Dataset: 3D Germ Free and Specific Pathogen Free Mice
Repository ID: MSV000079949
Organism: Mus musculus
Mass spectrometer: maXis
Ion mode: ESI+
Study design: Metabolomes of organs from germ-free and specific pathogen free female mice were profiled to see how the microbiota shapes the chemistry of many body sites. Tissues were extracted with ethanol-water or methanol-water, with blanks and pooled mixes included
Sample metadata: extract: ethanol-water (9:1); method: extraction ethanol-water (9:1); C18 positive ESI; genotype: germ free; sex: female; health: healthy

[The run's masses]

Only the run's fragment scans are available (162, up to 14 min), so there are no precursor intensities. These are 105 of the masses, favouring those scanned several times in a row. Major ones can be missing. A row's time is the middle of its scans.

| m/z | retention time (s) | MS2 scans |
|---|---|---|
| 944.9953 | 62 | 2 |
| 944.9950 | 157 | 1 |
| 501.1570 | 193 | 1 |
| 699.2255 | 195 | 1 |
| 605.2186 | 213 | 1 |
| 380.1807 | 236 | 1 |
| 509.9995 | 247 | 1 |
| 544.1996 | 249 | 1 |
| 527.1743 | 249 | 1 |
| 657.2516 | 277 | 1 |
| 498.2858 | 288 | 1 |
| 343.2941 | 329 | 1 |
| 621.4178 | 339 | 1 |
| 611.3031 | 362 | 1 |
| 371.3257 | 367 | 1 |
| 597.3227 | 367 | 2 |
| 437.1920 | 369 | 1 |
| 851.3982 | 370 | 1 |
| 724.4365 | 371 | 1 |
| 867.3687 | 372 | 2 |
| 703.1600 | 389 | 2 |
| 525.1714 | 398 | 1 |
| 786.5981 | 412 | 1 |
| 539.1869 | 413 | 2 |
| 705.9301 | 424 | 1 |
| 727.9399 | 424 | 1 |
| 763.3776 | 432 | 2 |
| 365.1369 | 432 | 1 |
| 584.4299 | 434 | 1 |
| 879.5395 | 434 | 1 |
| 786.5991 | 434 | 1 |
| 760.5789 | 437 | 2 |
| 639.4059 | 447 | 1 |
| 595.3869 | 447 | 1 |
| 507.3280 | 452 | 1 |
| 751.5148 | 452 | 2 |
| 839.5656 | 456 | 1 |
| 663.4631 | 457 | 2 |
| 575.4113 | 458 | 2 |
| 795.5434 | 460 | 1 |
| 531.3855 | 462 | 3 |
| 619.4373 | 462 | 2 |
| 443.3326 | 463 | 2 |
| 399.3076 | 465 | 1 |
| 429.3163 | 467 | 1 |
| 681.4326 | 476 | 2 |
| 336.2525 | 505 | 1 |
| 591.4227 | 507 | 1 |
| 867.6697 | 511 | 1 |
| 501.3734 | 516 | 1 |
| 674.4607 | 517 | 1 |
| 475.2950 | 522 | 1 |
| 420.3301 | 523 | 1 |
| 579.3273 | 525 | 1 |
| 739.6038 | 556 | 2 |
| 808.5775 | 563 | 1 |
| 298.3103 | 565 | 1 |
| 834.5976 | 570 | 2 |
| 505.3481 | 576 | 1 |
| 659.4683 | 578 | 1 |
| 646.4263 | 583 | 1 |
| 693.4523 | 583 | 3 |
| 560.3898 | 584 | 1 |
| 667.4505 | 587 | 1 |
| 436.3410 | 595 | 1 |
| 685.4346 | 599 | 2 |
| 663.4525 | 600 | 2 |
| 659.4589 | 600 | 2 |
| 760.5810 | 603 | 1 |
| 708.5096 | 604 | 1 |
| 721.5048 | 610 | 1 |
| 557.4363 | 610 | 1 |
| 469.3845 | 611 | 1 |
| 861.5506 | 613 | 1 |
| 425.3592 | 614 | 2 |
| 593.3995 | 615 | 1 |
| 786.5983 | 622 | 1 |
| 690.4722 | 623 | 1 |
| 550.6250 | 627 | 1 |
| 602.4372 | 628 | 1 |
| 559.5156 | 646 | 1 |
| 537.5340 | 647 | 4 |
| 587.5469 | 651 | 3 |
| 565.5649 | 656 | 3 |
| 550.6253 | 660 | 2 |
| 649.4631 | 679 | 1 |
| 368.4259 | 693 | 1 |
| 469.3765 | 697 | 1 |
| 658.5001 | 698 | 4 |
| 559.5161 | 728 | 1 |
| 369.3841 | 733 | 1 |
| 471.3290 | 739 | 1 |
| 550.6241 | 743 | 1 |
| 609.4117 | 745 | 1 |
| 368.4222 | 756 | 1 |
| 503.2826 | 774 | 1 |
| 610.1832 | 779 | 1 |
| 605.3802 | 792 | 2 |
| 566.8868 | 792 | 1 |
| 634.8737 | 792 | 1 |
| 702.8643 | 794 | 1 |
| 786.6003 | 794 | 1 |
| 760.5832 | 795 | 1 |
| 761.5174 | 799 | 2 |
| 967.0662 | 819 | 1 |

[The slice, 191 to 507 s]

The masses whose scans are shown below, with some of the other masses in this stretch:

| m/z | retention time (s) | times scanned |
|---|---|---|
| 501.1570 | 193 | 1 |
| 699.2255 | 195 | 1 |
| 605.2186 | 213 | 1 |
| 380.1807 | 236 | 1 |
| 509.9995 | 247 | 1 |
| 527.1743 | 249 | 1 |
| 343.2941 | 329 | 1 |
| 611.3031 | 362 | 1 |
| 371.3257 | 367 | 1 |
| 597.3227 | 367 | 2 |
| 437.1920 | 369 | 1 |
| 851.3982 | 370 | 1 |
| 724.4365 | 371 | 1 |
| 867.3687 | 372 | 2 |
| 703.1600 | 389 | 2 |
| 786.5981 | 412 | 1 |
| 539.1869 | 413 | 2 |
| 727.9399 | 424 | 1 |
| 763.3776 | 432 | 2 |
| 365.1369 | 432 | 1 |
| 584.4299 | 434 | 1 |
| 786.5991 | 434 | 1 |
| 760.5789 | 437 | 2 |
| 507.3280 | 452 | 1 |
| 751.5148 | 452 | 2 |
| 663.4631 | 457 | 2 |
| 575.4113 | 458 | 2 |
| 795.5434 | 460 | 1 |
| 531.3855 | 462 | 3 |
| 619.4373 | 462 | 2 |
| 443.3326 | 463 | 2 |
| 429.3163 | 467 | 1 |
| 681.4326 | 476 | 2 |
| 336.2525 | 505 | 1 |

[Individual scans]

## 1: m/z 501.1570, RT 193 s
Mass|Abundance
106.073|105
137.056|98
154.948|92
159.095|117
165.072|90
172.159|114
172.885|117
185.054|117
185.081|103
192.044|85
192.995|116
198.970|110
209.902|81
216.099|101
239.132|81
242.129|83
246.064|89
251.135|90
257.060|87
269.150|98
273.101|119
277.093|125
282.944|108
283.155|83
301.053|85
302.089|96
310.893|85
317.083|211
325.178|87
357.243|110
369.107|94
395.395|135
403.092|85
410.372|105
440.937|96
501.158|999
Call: Best ion formula, uncertain: C20H30NaO13+. Another ion of the same compound would help confirm this.

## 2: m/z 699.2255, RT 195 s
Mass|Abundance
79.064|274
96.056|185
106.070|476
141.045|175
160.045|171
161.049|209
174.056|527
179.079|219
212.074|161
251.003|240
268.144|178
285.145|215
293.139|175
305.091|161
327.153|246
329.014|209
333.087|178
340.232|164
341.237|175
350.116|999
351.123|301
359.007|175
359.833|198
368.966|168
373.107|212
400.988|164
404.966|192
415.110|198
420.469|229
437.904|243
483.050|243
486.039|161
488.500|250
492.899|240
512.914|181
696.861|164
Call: Best ion formula, uncertain: C32H39N6O8S2+. (p = 0.74).
Peak assignments: 96.056 C4H6N3+; 161.049 C4H9N4OS+; 174.056 C10H8NO2+; 212.074 C10H14NO2S+; 486.039 C19H14N6O6S2+•

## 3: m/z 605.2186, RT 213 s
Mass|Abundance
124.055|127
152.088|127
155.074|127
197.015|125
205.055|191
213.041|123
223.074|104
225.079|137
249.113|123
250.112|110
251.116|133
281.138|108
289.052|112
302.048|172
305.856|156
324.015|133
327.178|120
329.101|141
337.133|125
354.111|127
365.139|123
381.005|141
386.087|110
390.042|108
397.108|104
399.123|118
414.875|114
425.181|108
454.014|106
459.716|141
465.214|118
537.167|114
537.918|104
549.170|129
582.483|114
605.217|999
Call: The ion is C28H38NaO13+. Another ion of the same compound would help confirm this.

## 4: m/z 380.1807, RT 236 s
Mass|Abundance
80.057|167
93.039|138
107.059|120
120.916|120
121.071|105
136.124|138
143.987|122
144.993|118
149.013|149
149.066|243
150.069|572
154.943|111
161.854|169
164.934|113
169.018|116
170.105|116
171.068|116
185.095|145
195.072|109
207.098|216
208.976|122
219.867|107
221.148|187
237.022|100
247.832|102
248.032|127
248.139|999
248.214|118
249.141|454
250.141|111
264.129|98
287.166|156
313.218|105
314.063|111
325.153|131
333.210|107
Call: Best ion formula, uncertain: C18H26N3O6+.

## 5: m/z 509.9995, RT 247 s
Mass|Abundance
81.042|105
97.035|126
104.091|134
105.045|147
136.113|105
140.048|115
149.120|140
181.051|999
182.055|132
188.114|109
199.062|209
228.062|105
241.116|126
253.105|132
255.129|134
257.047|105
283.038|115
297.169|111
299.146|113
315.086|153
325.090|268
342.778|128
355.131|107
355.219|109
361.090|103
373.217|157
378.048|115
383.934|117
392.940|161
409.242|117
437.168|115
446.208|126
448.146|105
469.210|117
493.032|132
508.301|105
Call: By mass alone: 136.113 C9H14N+, 105.045 C6H5N2+. No confident formula. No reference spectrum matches.

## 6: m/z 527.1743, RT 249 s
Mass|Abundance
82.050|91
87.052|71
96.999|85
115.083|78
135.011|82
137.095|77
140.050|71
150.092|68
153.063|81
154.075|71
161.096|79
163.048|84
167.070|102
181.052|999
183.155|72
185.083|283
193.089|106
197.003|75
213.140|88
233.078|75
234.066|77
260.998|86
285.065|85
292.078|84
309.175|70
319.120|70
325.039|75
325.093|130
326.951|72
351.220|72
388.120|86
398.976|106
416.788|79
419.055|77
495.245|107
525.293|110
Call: Best ion formula, uncertain: C24H31O13+. A better scan would help confirm this. Much of the strong signal is not assigned to this ion.

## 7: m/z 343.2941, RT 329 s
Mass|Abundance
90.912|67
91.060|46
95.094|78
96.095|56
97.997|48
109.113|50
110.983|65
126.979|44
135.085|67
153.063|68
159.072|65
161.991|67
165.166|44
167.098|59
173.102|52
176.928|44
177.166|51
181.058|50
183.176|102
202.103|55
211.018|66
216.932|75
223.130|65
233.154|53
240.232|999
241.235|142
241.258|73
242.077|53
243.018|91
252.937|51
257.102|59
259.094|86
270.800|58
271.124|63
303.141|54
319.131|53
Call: Best ion formula, uncertain: C19H39N2O3+. (p = 0.90). Class: Carboxylic acids and derivatives.
Peak assignments: 240.232 C15H30NO+

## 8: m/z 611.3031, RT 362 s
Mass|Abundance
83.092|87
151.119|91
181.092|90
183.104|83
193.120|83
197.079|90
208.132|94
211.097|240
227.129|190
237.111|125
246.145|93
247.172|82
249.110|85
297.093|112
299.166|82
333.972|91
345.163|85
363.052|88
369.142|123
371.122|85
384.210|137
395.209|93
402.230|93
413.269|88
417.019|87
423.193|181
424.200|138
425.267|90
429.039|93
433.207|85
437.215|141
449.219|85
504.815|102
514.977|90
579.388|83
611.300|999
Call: The ion is C29H48NaO12+. Another ion of the same compound would help confirm this.

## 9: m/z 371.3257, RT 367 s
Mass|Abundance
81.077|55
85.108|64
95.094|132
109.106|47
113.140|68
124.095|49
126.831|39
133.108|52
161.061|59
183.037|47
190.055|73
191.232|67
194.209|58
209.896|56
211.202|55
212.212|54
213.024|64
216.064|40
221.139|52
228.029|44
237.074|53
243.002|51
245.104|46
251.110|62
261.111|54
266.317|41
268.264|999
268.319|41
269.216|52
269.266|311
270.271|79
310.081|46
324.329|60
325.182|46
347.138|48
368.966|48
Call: Best ion formula, uncertain: C21H43N2O3+. (p = 0.77).
Peak assignments: 268.264 C17H34NO+

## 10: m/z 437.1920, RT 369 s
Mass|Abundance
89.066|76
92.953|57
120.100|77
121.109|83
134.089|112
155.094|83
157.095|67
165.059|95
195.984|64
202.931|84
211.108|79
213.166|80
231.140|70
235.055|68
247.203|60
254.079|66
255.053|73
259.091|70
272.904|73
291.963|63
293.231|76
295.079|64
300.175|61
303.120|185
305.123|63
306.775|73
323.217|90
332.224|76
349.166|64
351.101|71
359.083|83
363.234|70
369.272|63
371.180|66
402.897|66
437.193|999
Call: Best ion formula, uncertain: C24H30NaO6+. A better scan would help confirm this.

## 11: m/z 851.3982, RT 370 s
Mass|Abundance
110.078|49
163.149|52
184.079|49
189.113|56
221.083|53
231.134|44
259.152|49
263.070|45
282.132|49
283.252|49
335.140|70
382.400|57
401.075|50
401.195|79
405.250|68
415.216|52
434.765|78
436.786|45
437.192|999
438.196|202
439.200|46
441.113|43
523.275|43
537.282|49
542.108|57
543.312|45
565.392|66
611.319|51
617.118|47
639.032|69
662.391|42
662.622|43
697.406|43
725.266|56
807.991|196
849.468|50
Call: Best ion formula, uncertain: C48H60NaO12+. A better scan would help confirm this. (p = 0.71).
Peak assignments: 189.113 C9H17O4+; 231.134 C13H20NaO2+; 259.152 C11H24NaO5+; 263.070 C17H11O3+; 335.140 C23H20NaO+; 405.250 C20H37O8+; 415.216 C17H35O11+; 441.113 C30H17O4+

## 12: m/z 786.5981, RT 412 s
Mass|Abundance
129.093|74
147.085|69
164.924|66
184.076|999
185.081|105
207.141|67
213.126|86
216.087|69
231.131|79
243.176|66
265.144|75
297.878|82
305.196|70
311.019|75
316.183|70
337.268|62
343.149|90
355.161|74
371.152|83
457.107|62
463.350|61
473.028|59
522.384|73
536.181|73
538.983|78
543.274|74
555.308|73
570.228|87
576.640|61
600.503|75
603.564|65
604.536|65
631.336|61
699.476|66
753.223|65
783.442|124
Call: Best ion formula, uncertain: C44H85NO8P+. (p = 0.83). Class: Glycerophospholipids.
Peak assignments: 184.076 C12H10NO+; 213.126 C8H22O4P+; 216.087 C9H14NO5+; 243.176 C17H23O+; 265.144 C15H21O4+

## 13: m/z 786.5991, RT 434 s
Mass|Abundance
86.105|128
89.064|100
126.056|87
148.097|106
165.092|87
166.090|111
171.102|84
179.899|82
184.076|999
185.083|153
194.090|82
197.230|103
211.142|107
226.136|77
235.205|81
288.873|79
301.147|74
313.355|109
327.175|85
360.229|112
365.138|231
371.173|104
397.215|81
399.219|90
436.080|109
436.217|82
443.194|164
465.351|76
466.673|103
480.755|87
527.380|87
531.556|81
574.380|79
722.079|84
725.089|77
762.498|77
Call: Best ion formula, uncertain: C44H85NO8P+. (p = 0.84). Class: Glycerophospholipids.
Peak assignments: 126.056 C6H8NO2+; 148.097 C6H14NO3+; 171.102 C9H15O3+; 184.076 C12H10NO+; 185.083 C12H11NO+•; 235.205 C16H27O+; 327.175 C24H23O+; 360.229 C18H35NO4P+; 465.351 C28H50O3P+

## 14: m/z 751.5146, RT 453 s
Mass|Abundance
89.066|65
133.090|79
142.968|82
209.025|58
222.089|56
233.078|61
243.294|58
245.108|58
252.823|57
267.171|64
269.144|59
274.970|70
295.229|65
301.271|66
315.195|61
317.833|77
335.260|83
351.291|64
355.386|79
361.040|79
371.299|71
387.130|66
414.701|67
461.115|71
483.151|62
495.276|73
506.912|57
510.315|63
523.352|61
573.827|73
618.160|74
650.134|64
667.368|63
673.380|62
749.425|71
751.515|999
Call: Best ion formula, uncertain: C37H76NaO13+. Another ion of the same compound would help confirm this.

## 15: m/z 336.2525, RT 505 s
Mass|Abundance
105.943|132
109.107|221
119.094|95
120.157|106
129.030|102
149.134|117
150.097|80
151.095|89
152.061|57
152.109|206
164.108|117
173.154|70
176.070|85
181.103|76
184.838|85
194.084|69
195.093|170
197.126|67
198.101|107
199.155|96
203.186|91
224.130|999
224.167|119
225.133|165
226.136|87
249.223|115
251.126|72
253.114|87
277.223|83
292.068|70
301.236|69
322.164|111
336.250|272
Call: The ion is C20H34NO3+. Much of the strong signal is not assigned to this ion.

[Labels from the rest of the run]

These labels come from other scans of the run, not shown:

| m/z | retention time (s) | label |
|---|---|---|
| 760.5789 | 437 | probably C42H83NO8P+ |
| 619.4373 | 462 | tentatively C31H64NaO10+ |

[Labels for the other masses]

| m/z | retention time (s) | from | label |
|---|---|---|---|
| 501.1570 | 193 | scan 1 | tentatively C20H30NaO13+ |
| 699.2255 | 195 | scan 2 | tentatively C32H39N6O8S2+ |
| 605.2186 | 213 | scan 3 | probably C28H38NaO13+ |
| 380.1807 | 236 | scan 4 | tentatively C18H26N3O6+ |
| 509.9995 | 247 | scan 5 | not assigned |
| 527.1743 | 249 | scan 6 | tentatively C24H31O13+ (the spectrum may be mixed) |
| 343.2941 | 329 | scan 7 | tentatively C19H39N2O3+ |
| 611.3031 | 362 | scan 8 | probably C29H48NaO12+ |
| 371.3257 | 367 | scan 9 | tentatively C21H43N2O3+ |
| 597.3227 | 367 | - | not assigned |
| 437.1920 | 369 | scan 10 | tentatively C24H30NaO6+ |
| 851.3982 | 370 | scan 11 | tentatively C48H60NaO12+ |
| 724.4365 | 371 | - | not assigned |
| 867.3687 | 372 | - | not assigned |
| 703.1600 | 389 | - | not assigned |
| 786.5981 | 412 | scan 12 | tentatively C44H85NO8P+ |
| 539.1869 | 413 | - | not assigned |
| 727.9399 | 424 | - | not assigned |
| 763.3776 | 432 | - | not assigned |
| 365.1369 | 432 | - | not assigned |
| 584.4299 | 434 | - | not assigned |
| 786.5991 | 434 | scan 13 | tentatively C44H85NO8P+ |
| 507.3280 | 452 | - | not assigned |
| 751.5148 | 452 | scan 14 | tentatively C37H76NaO13+ |
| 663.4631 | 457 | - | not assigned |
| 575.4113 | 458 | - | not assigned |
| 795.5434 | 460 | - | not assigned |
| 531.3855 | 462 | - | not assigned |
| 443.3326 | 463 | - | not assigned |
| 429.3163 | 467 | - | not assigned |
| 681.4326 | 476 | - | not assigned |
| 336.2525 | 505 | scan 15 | probably C20H34NO3+ (the spectrum may be mixed) |